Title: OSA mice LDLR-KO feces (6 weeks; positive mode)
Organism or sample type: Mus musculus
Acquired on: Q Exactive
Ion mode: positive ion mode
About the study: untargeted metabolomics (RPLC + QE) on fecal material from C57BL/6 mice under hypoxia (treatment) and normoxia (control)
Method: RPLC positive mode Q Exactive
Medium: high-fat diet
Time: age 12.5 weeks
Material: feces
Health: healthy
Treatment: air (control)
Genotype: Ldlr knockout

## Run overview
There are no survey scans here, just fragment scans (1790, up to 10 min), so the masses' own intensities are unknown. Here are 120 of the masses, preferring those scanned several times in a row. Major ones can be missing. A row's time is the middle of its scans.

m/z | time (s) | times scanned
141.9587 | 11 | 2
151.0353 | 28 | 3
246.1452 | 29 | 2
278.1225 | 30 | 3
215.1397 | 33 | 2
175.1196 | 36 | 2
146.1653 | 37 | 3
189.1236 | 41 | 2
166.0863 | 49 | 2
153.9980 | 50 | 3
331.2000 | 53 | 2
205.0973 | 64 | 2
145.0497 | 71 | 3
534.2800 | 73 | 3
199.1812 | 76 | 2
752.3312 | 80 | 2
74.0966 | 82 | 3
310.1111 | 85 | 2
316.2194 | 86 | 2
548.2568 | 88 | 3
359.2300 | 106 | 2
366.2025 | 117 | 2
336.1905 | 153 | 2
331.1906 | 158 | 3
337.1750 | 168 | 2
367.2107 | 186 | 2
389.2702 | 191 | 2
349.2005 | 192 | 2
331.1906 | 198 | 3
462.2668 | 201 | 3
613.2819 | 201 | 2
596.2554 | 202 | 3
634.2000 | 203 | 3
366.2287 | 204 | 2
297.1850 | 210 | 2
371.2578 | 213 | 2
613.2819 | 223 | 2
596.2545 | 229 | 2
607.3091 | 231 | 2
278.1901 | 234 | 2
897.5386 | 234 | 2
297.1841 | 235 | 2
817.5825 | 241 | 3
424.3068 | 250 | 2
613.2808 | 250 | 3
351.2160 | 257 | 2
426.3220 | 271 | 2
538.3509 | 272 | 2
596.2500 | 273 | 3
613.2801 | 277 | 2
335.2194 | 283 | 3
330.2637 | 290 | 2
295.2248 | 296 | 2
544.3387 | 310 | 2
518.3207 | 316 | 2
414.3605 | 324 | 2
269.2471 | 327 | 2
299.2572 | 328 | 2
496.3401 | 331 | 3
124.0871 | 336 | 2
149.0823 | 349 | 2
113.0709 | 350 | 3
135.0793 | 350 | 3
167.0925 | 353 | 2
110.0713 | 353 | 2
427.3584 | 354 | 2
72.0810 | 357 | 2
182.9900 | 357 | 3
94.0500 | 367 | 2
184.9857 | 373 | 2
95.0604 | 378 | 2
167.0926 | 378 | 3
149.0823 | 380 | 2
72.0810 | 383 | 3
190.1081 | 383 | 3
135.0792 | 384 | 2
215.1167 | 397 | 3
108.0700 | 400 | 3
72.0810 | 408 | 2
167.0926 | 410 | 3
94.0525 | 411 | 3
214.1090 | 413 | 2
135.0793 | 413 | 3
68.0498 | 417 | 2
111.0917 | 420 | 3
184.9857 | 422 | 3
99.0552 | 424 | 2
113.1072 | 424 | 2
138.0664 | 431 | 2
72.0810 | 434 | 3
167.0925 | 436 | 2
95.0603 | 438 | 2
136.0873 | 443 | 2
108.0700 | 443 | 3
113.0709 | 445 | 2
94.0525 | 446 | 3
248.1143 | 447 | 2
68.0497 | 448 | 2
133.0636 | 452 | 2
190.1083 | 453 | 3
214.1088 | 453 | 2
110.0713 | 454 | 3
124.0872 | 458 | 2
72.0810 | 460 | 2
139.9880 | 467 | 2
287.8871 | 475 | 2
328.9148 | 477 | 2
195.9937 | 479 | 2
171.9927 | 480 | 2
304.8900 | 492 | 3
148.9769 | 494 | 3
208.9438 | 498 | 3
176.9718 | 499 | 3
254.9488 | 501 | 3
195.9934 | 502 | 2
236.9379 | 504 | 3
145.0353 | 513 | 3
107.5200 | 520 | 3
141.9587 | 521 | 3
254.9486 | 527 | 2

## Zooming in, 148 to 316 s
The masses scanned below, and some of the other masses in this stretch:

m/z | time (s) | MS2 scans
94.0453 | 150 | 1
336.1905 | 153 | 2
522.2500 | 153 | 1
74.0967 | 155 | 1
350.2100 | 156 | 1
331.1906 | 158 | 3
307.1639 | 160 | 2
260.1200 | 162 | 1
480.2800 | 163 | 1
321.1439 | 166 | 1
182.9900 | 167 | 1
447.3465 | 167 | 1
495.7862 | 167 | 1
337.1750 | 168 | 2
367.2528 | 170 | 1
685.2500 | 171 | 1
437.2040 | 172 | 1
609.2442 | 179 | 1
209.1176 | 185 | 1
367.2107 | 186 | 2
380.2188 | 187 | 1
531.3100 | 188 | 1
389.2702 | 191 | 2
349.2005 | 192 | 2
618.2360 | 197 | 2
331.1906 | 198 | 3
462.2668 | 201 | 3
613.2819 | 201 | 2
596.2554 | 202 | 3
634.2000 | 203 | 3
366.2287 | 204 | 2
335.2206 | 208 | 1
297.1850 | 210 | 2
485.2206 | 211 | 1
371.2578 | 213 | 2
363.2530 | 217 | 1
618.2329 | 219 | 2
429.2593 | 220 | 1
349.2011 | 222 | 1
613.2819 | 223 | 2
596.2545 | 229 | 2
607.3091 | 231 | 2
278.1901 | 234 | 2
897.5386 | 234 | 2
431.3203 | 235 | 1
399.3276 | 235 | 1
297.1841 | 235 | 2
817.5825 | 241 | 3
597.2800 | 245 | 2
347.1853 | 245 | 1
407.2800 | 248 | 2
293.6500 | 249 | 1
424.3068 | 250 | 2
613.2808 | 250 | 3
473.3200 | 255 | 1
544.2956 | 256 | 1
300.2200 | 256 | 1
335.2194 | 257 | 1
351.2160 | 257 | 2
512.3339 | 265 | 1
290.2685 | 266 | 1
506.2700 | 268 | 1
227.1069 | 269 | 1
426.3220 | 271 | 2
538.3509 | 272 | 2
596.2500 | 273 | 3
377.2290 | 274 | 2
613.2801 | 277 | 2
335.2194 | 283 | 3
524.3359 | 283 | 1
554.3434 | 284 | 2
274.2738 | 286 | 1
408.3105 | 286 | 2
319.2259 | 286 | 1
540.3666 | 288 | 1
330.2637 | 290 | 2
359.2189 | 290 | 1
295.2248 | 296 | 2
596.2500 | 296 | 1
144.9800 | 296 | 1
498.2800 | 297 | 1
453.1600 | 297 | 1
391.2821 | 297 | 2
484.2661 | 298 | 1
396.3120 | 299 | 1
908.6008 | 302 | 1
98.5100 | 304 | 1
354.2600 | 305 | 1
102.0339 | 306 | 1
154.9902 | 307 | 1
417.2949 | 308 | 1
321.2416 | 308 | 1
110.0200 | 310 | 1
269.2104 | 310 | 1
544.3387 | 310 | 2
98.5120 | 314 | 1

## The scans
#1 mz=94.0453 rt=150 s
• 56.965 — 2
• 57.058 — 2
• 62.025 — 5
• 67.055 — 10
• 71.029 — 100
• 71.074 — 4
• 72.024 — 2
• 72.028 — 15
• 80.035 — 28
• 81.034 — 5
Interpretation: Formula: undetermined. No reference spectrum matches.

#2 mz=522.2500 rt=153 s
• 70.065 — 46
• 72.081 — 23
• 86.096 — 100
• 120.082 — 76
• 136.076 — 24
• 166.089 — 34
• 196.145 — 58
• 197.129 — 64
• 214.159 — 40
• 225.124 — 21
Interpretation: By mass alone: 86.096 C5H12N+, 72.081 C4H10N+, 70.065 C4H8N+. Often a marker: 86.096 (leucine or isoleucine immonium), 70.065 (proline immonium); isomers are possible. Formula: undetermined. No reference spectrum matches.

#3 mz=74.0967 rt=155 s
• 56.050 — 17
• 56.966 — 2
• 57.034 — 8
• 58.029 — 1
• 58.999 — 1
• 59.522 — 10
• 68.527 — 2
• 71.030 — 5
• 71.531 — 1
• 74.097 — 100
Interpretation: Tentative composition C4H12N+.

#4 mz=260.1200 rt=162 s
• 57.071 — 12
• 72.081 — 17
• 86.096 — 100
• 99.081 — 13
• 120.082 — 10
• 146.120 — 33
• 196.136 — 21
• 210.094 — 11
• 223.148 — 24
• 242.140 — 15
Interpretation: By mass alone: 57.071 C4H9+. Formula: undetermined. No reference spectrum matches.

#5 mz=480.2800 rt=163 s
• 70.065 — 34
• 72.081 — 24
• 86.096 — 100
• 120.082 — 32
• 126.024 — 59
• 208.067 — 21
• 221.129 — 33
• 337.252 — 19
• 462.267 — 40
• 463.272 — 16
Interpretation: Tentative composition C26H42NO5S+. May be an in-source fragment.
Peak formulas, by exact mass:
70.065 = C4H8N+
72.081 = C4H10N+
86.096 = C5H12N+
337.252 = C24H33O+
462.267 = C26H40NO4S+ (H2O lost)

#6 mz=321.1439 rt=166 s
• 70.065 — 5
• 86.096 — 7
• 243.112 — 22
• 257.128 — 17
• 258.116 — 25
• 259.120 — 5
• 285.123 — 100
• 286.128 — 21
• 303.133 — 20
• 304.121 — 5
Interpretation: C16H21N2O5+; most likely C16H20N2O5 as [M+H]+. No structure assigned.
Peak formulas, by exact mass:
70.065 = C4H8N+
86.096 = C5H12N+
243.112 = C14H15N2O2+ (C2H6O3 lost)
257.128 = C15H17N2O2+ (CH2O2 + H2O lost)
285.123 = C16H17N2O3+ (2 H2O lost)
303.133 = C16H19N2O4+ (H2O lost)

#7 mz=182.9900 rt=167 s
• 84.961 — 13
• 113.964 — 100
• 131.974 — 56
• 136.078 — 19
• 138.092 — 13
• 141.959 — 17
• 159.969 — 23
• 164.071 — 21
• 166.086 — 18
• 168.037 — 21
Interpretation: Reads as inorganic or metal-containing ion.

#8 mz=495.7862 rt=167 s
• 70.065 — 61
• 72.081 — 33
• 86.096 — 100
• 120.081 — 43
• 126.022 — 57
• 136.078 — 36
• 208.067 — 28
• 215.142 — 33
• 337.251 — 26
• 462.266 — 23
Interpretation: By mass alone: 120.081 C8H10N+, 86.096 C5H12N+, 72.081 C4H10N+, 70.065 C4H8N+. Often a marker: 120.081 (phenylalanine immonium), 86.096 (leucine or isoleucine immonium), 70.065 (proline immonium); isomers are possible. Formula: undetermined. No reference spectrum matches.

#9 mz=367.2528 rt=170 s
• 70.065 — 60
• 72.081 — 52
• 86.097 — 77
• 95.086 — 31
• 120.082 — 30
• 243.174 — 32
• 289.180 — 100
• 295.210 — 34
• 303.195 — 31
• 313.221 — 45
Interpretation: Precursor loses 3 H2O to 313.221. By mass alone: 95.086 C7H11+, 86.097 C5H12N+, 72.081 C4H10N+, 70.065 C4H8N+. Often a marker: 86.097 (leucine or isoleucine immonium), 70.065 (proline immonium); isomers are possible. Formula: undetermined. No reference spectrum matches.

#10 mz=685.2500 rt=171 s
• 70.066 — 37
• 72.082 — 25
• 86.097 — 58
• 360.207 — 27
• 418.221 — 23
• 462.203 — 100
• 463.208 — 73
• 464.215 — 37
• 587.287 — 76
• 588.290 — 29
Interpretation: Tentative composition C33H41N4O10S+. Likely class: Tetrapyrroles and derivatives.
Peak formulas, by exact mass:
70.066 = C4H8N+
72.082 = C4H10N+
86.097 = C5H12N+
360.207 = C23H26N3O+
587.287 = C33H39N4O6+ (H2O4S lost)

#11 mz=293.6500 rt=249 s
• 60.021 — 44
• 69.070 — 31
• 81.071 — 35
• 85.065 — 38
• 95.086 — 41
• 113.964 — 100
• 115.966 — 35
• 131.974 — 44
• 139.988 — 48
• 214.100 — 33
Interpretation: By mass alone: 81.071 C6H9+, 69.070 C5H9+. Formula: undetermined. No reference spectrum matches.

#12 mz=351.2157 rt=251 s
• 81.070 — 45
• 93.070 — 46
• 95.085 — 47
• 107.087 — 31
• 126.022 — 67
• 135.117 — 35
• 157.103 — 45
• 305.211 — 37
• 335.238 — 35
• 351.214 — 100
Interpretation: The ion is C20H31O5+. This scan alone may not settle the call.

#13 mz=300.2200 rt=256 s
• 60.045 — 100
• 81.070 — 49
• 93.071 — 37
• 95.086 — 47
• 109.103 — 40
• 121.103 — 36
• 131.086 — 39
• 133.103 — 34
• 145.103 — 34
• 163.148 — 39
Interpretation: By mass alone: 163.148 C12H19+, 95.086 C7H11+, 93.071 C7H9+, 81.070 C6H9+, 60.045 C2H6NO+. Formula: undetermined. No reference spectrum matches.

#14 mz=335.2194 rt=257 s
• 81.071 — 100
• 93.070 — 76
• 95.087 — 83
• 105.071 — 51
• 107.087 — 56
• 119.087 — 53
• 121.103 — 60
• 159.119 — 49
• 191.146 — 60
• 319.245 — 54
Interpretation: Tentative composition C20H31O4+. Some main peaks are unassigned, so the spectrum may be mixed.

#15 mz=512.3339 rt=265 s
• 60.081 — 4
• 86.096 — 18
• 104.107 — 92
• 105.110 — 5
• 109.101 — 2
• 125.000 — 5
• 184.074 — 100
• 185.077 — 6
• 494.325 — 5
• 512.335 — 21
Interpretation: Tentative composition C24H51NO8P+. Another ion of the same compound would help confirm this.
Peak formulas, by exact mass:
125.000 = C2H6O4P+
184.074 = C5H15NO4P+
494.325 = C24H49NO7P+ (H2O lost)
512.335 = C24H51NO8P+ (precursor)

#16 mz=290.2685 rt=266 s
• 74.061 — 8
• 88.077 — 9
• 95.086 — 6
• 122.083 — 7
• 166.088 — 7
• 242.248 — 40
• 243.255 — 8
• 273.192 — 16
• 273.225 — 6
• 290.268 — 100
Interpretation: Tentative composition C16H36NO3+.
Peak formulas, by exact mass:
74.061 = C3H8NO+
88.077 = C4H10NO+
95.086 = C7H11+
242.248 = C15H32NO+ (CH4O2 lost)
290.268 = C16H36NO3+ (precursor)
Candidates for C16H32O3 [M+NH4]+, with the chance of each:
16-hydroxypalmitic acid, O=C(O)CCCCCCCCCCCCCCCO (0.21)
hydroxyhexadecanoate, CCCCCCCCCCCCCCC(O)C(=O)O (0.04)
none of these (0.75)

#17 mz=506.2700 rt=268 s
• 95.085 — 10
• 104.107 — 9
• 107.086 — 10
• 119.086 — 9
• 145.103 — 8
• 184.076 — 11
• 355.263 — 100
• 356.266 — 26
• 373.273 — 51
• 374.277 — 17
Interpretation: By mass alone: 119.086 C9H11+, 107.086 C8H11+, 104.107 C5H14NO+, 95.085 C7H11+. Formula: undetermined. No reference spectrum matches.

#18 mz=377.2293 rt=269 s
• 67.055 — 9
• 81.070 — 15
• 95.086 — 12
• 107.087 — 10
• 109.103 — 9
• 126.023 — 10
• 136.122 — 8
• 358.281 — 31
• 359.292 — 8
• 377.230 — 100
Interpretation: By mass alone: 107.087 C8H11+, 95.086 C7H11+, 81.070 C6H9+, 67.055 C5H7+. Formula: undetermined. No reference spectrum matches.

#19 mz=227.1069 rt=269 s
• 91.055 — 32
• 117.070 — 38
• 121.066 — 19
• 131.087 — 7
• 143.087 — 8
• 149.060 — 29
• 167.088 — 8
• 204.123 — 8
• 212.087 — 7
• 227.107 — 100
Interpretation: Tentatively Pinosylvin methyl ether, COc1cc(O)cc(C=Cc2ccccc2)c1 (C15H14O2, [M+H]+).
Peak formulas, by exact mass:
91.055 = C7H7+ (C8H8O2 lost)
117.070 = C9H9+ (C6H6O2 lost)
149.060 = C9H9O2+ (C6H6 lost)
227.107 = C15H15O2+ (precursor)
Candidates for C15H14O2 [M+H]+, with the chance of each:
Pinosylvin methyl ether, COc1cc(O)cc(C=Cc2ccccc2)c1 (0.55)
C=C1C(OC)=CC(=O)C1C=Cc1ccccc1 (0.04)
5-methoxy-2-[(E)-2-phenylethenyl]phenol, COc1ccc(C=Cc2ccccc2)c(O)c1 (0.03)
none of these (0.38)

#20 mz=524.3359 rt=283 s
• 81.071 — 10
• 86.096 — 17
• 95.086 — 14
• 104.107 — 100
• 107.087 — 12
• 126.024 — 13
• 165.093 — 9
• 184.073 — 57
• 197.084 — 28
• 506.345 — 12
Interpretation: By mass alone: 107.087 C8H11+, 104.107 C5H14NO+, 95.086 C7H11+, 86.096 C5H12N+, 81.071 C6H9+. Often a marker: 104.107 (choline); isomers are possible. Formula: undetermined. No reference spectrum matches.

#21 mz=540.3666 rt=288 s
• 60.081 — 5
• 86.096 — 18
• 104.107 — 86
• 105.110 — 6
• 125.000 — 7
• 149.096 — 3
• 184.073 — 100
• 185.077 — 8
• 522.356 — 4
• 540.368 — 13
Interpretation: C26H55NO8P+; most likely C26H54NO8P as [M+H]+. No structure assigned. Likely class: Glycerophospholipids.
Peak formulas, by exact mass:
60.081 = C3H10N+
86.096 = C5H12N+
104.107 = C5H14NO+
125.000 = C2H6O4P+
184.073 = C5H15NO4P+
522.356 = C26H53NO7P+ (H2O lost)
540.368 = C26H55NO8P+ (precursor)

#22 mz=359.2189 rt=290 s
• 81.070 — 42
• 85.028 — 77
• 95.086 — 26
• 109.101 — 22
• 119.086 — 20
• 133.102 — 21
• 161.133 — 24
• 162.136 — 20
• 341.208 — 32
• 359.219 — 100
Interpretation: Tentative composition C20H32NaO4+.
Peak formulas, by exact mass:
81.070 = C6H9+
85.028 = C4H5O2+
95.086 = C7H11+
109.101 = C8H13+
119.086 = C9H11+
133.102 = C10H13+
161.133 = C12H17+ (C8H15NaO4 lost)
341.208 = C20H30NaO3+ (H2O lost)
359.219 = C20H32NaO4+ (precursor)
Candidates for C20H32O4 [M+Na]+, with the chance of each:
Prostaglandin A1, CCCCCC(O)C=CC1C=CC(=O)C1CCCCCCC(=O)O (0.07)
PGB1, CCCCCC(O)C=CC1=C(CCCCCCC(=O)O)C(=O)CC1 (0.03)
none of these (0.90)

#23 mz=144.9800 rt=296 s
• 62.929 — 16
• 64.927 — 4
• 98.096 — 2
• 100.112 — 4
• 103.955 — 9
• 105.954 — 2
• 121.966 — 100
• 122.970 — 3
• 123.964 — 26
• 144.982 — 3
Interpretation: Reads as inorganic or metal-containing ion.

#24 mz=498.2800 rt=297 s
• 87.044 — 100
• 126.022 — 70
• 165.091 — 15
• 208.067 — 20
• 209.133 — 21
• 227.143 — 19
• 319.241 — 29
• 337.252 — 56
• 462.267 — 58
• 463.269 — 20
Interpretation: By mass alone: 87.044 C4H7O2+. Formula candidates: C22H45NO9P+, score 0.11; C26H45NO4PS+, score 0.08. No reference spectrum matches.

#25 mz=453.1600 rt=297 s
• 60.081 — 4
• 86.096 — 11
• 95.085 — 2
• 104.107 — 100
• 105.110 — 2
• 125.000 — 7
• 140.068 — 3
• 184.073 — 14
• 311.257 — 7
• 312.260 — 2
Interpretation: By mass alone: 104.107 C5H14NO+, 86.096 C5H12N+. Often a marker: 104.107 (choline); isomers are possible. Formula: undetermined. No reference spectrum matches.

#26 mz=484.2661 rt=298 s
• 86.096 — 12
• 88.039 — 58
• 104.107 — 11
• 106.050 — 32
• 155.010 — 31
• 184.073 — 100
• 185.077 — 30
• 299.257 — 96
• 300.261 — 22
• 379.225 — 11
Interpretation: Tentatively the lipid LPS 15:0 (C21H42NO9P, [M+H]+).
Peak formulas, by exact mass:
86.096 = C5H12N+
88.039 = C3H6NO2+
104.107 = C5H14NO+
106.050 = C3H8NO3+
155.010 = C3H8O5P+
184.073 = C5H15NO4P+
299.257 = C18H35O3+ (C3H8NO6P lost)
379.225 = C18H36O6P+ (C3H7NO3 lost)

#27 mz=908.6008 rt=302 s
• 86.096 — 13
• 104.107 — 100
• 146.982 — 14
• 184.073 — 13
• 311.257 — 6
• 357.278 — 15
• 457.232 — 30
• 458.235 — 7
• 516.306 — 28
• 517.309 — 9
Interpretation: By mass alone: 104.107 C5H14NO+, 86.096 C5H12N+. Often a marker: 104.107 (choline); isomers are possible. Formula: undetermined. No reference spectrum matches.

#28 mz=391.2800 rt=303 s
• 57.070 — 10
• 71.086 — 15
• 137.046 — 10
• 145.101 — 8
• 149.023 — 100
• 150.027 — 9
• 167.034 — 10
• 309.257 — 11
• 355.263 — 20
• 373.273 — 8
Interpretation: By mass alone: 145.101 C11H13+, 71.086 C5H11+, 57.070 C4H9+. Formula: undetermined. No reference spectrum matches.

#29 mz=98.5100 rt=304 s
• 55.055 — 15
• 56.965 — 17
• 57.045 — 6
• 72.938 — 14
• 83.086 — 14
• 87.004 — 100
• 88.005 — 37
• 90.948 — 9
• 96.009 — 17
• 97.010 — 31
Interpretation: Formula: undetermined. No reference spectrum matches.

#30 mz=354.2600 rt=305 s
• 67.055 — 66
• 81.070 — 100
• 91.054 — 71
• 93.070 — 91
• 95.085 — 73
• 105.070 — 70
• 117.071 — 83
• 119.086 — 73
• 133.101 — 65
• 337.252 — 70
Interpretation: By mass alone: 133.101 C10H13+, 119.086 C9H11+, 105.070 C8H9+, 95.085 C7H11+, 93.070 C7H9+, 91.054 C7H7+, 81.070 C6H9+, 67.055 C5H7+. Often a marker: 91.054 (benzyl or tropylium); isomers are possible. Formula: undetermined. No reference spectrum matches.

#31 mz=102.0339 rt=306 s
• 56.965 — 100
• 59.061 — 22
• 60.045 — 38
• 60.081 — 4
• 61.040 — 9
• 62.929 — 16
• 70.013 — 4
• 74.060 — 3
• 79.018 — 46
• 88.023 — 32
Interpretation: Formula: undetermined. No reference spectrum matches.

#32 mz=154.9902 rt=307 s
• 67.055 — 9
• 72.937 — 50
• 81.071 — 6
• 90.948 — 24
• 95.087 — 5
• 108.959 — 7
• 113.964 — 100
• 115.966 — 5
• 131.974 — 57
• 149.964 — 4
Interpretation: Reads as inorganic or metal-containing ion.

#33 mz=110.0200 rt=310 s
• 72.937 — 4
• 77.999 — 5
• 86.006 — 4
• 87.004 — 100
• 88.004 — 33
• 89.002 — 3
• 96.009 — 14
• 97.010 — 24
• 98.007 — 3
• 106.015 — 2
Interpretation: Reads as inorganic or metal-containing ion. This scan alone may not settle the call.

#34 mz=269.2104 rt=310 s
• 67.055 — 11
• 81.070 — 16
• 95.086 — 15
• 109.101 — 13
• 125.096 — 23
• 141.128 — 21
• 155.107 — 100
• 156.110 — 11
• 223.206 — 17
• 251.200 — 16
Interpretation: Tentatively the lipid FA 16:2;O (C16H28O3, [M+H]+).
Peak formulas, by exact mass:
67.055 = C5H7+
81.070 = C6H9+ (C10H20O3 lost)
95.086 = C7H11+ (C9H18O3 lost)
109.101 = C8H13+ (C8H16O3 lost)
125.096 = C8H13O+ (C8H16O2 lost)
141.128 = C9H17O+ (C7H12O2 lost)
155.107 = C9H15O2+ (C7H14O lost)
223.206 = C15H27O+ (CH2O2 lost)
251.200 = C16H27O2+ (H2O lost)

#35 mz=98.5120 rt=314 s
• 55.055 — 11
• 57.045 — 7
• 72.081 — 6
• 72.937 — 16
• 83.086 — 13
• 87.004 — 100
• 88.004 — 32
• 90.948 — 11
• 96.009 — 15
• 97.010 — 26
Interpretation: Formula: undetermined. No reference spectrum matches.

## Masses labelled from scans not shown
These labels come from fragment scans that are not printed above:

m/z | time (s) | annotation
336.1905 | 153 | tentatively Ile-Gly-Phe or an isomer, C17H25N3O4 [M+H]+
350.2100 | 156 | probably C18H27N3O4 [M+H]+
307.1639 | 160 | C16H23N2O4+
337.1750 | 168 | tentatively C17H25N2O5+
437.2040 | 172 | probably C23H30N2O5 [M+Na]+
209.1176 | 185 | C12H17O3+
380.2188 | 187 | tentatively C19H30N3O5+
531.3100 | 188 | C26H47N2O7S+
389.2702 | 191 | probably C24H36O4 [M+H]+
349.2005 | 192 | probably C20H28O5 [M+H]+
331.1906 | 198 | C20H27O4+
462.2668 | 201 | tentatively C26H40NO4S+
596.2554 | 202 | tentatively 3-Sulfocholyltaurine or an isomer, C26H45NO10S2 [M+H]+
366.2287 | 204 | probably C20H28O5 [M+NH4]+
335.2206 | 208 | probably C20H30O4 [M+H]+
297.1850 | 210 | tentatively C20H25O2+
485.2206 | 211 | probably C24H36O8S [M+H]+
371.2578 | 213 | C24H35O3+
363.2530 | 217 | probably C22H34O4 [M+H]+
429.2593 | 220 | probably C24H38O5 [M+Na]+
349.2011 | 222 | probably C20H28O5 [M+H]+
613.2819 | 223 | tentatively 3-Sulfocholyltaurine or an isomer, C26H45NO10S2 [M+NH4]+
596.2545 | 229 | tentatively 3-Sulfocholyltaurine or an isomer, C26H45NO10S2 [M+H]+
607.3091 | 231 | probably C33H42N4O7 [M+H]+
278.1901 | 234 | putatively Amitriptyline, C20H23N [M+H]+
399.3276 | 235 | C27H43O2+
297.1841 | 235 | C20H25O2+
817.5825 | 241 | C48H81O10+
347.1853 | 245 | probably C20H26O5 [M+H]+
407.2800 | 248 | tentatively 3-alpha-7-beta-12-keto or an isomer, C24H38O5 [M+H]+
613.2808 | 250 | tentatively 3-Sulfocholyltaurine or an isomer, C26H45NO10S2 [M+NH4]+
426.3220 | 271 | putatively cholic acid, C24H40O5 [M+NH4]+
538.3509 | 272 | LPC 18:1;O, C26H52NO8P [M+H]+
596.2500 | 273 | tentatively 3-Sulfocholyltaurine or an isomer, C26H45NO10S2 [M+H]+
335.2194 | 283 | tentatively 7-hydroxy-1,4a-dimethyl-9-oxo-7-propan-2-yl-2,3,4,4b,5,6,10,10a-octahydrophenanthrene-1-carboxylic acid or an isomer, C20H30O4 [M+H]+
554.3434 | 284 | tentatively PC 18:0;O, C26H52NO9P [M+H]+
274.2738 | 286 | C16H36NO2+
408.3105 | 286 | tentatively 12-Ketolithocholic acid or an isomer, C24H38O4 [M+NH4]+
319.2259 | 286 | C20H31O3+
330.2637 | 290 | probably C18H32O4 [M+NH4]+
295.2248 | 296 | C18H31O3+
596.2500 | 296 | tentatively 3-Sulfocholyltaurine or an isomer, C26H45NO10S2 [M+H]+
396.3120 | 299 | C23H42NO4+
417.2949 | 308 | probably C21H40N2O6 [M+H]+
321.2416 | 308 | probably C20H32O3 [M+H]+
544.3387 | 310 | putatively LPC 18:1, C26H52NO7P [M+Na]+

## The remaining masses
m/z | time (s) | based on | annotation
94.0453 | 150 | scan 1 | unassigned
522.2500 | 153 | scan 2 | unassigned
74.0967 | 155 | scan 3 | tentatively C4H12N+
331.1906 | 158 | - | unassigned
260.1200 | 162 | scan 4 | unassigned
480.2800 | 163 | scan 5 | tentatively C26H42NO5S+
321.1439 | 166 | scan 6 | probably C16H20N2O5 [M+H]+
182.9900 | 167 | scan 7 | probably an inorganic or metal-containing ion
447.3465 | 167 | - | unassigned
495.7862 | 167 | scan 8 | unassigned
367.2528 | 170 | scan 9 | unassigned
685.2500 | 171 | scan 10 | tentatively C33H41N4O10S+
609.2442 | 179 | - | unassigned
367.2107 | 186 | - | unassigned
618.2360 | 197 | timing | probably [M+Na]+ of the molecule that gives 596.2554 (tentatively 3-Sulfocholyltaurine or an isomer)
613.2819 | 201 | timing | probably [M+NH4]+ of the molecule that gives 596.2554 (tentatively 3-Sulfocholyltaurine or an isomer)
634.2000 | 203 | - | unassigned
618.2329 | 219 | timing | probably [M+Na]+ of the molecule that gives 613.2819 (tentatively 3-Sulfocholyltaurine or an isomer)
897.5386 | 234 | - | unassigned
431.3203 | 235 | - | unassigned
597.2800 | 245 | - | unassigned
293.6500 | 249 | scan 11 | unassigned
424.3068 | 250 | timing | probably [M+NH4]+ of the molecule that gives 407.2800 (tentatively 3-alpha-7-beta-12-keto or an isomer)
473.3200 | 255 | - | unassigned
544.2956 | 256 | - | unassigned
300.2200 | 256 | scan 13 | unassigned
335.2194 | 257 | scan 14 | tentatively C20H31O4+ (the spectrum may be mixed)
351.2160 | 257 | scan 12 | probably C20H31O5+
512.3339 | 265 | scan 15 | tentatively C24H51NO8P+
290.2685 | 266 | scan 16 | tentatively C16H36NO3+
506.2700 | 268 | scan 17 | unassigned
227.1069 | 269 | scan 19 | tentatively Pinosylvin methyl ether, C15H14O2 [M+H]+
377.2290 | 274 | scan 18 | unassigned
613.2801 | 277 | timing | probably [M+NH4]+ of the molecule that gives 596.2500 (tentatively 3-Sulfocholyltaurine or an isomer)
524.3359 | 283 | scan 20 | unassigned
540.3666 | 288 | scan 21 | probably C26H54NO8P [M+H]+
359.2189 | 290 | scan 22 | tentatively C20H32NaO4+
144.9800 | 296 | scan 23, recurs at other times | probably an inorganic or metal-containing ion (perhaps background, or a peak's tail)
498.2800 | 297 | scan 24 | unassigned
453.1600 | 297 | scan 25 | unassigned
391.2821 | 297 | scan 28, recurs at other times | unassigned (perhaps background, or a peak's tail)
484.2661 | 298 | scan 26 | tentatively LPS 15:0, C21H42NO9P [M+H]+
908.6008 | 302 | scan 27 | unassigned
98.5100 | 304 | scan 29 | unassigned
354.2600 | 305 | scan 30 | unassigned
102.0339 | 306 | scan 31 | unassigned
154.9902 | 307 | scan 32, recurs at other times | probably an inorganic or metal-containing ion (perhaps background, or a peak's tail)
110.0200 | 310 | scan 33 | probably an inorganic or metal-containing ion
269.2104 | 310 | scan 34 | tentatively FA 16:2;O, C16H28O3 [M+H]+
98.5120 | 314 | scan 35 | unassigned

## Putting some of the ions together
- At 202 s, 3 masses probably come from one molecule, tentatively 3-Sulfocholyltaurine or an isomer (C26H45NO10S2): 596.2554 [M+H]+, 618.2360 [M+Na]+ and 613.2819 [M+NH4]+.
- At 223 s, 2 masses probably come from one molecule, tentatively 3-Sulfocholyltaurine or an isomer (C26H45NO10S2): 613.2819 [M+NH4]+ and 618.2329 [M+Na]+.
- At 248 s, 2 masses probably come from one molecule, tentatively 3-alpha-7-beta-12-keto or an isomer (C24H38O5): 407.2800 [M+H]+ and 424.3068 [M+NH4]+.
- At 273 s, 2 masses probably come from one molecule, tentatively 3-Sulfocholyltaurine or an isomer (C26H45NO10S2): 596.2500 [M+H]+ and 613.2801 [M+NH4]+.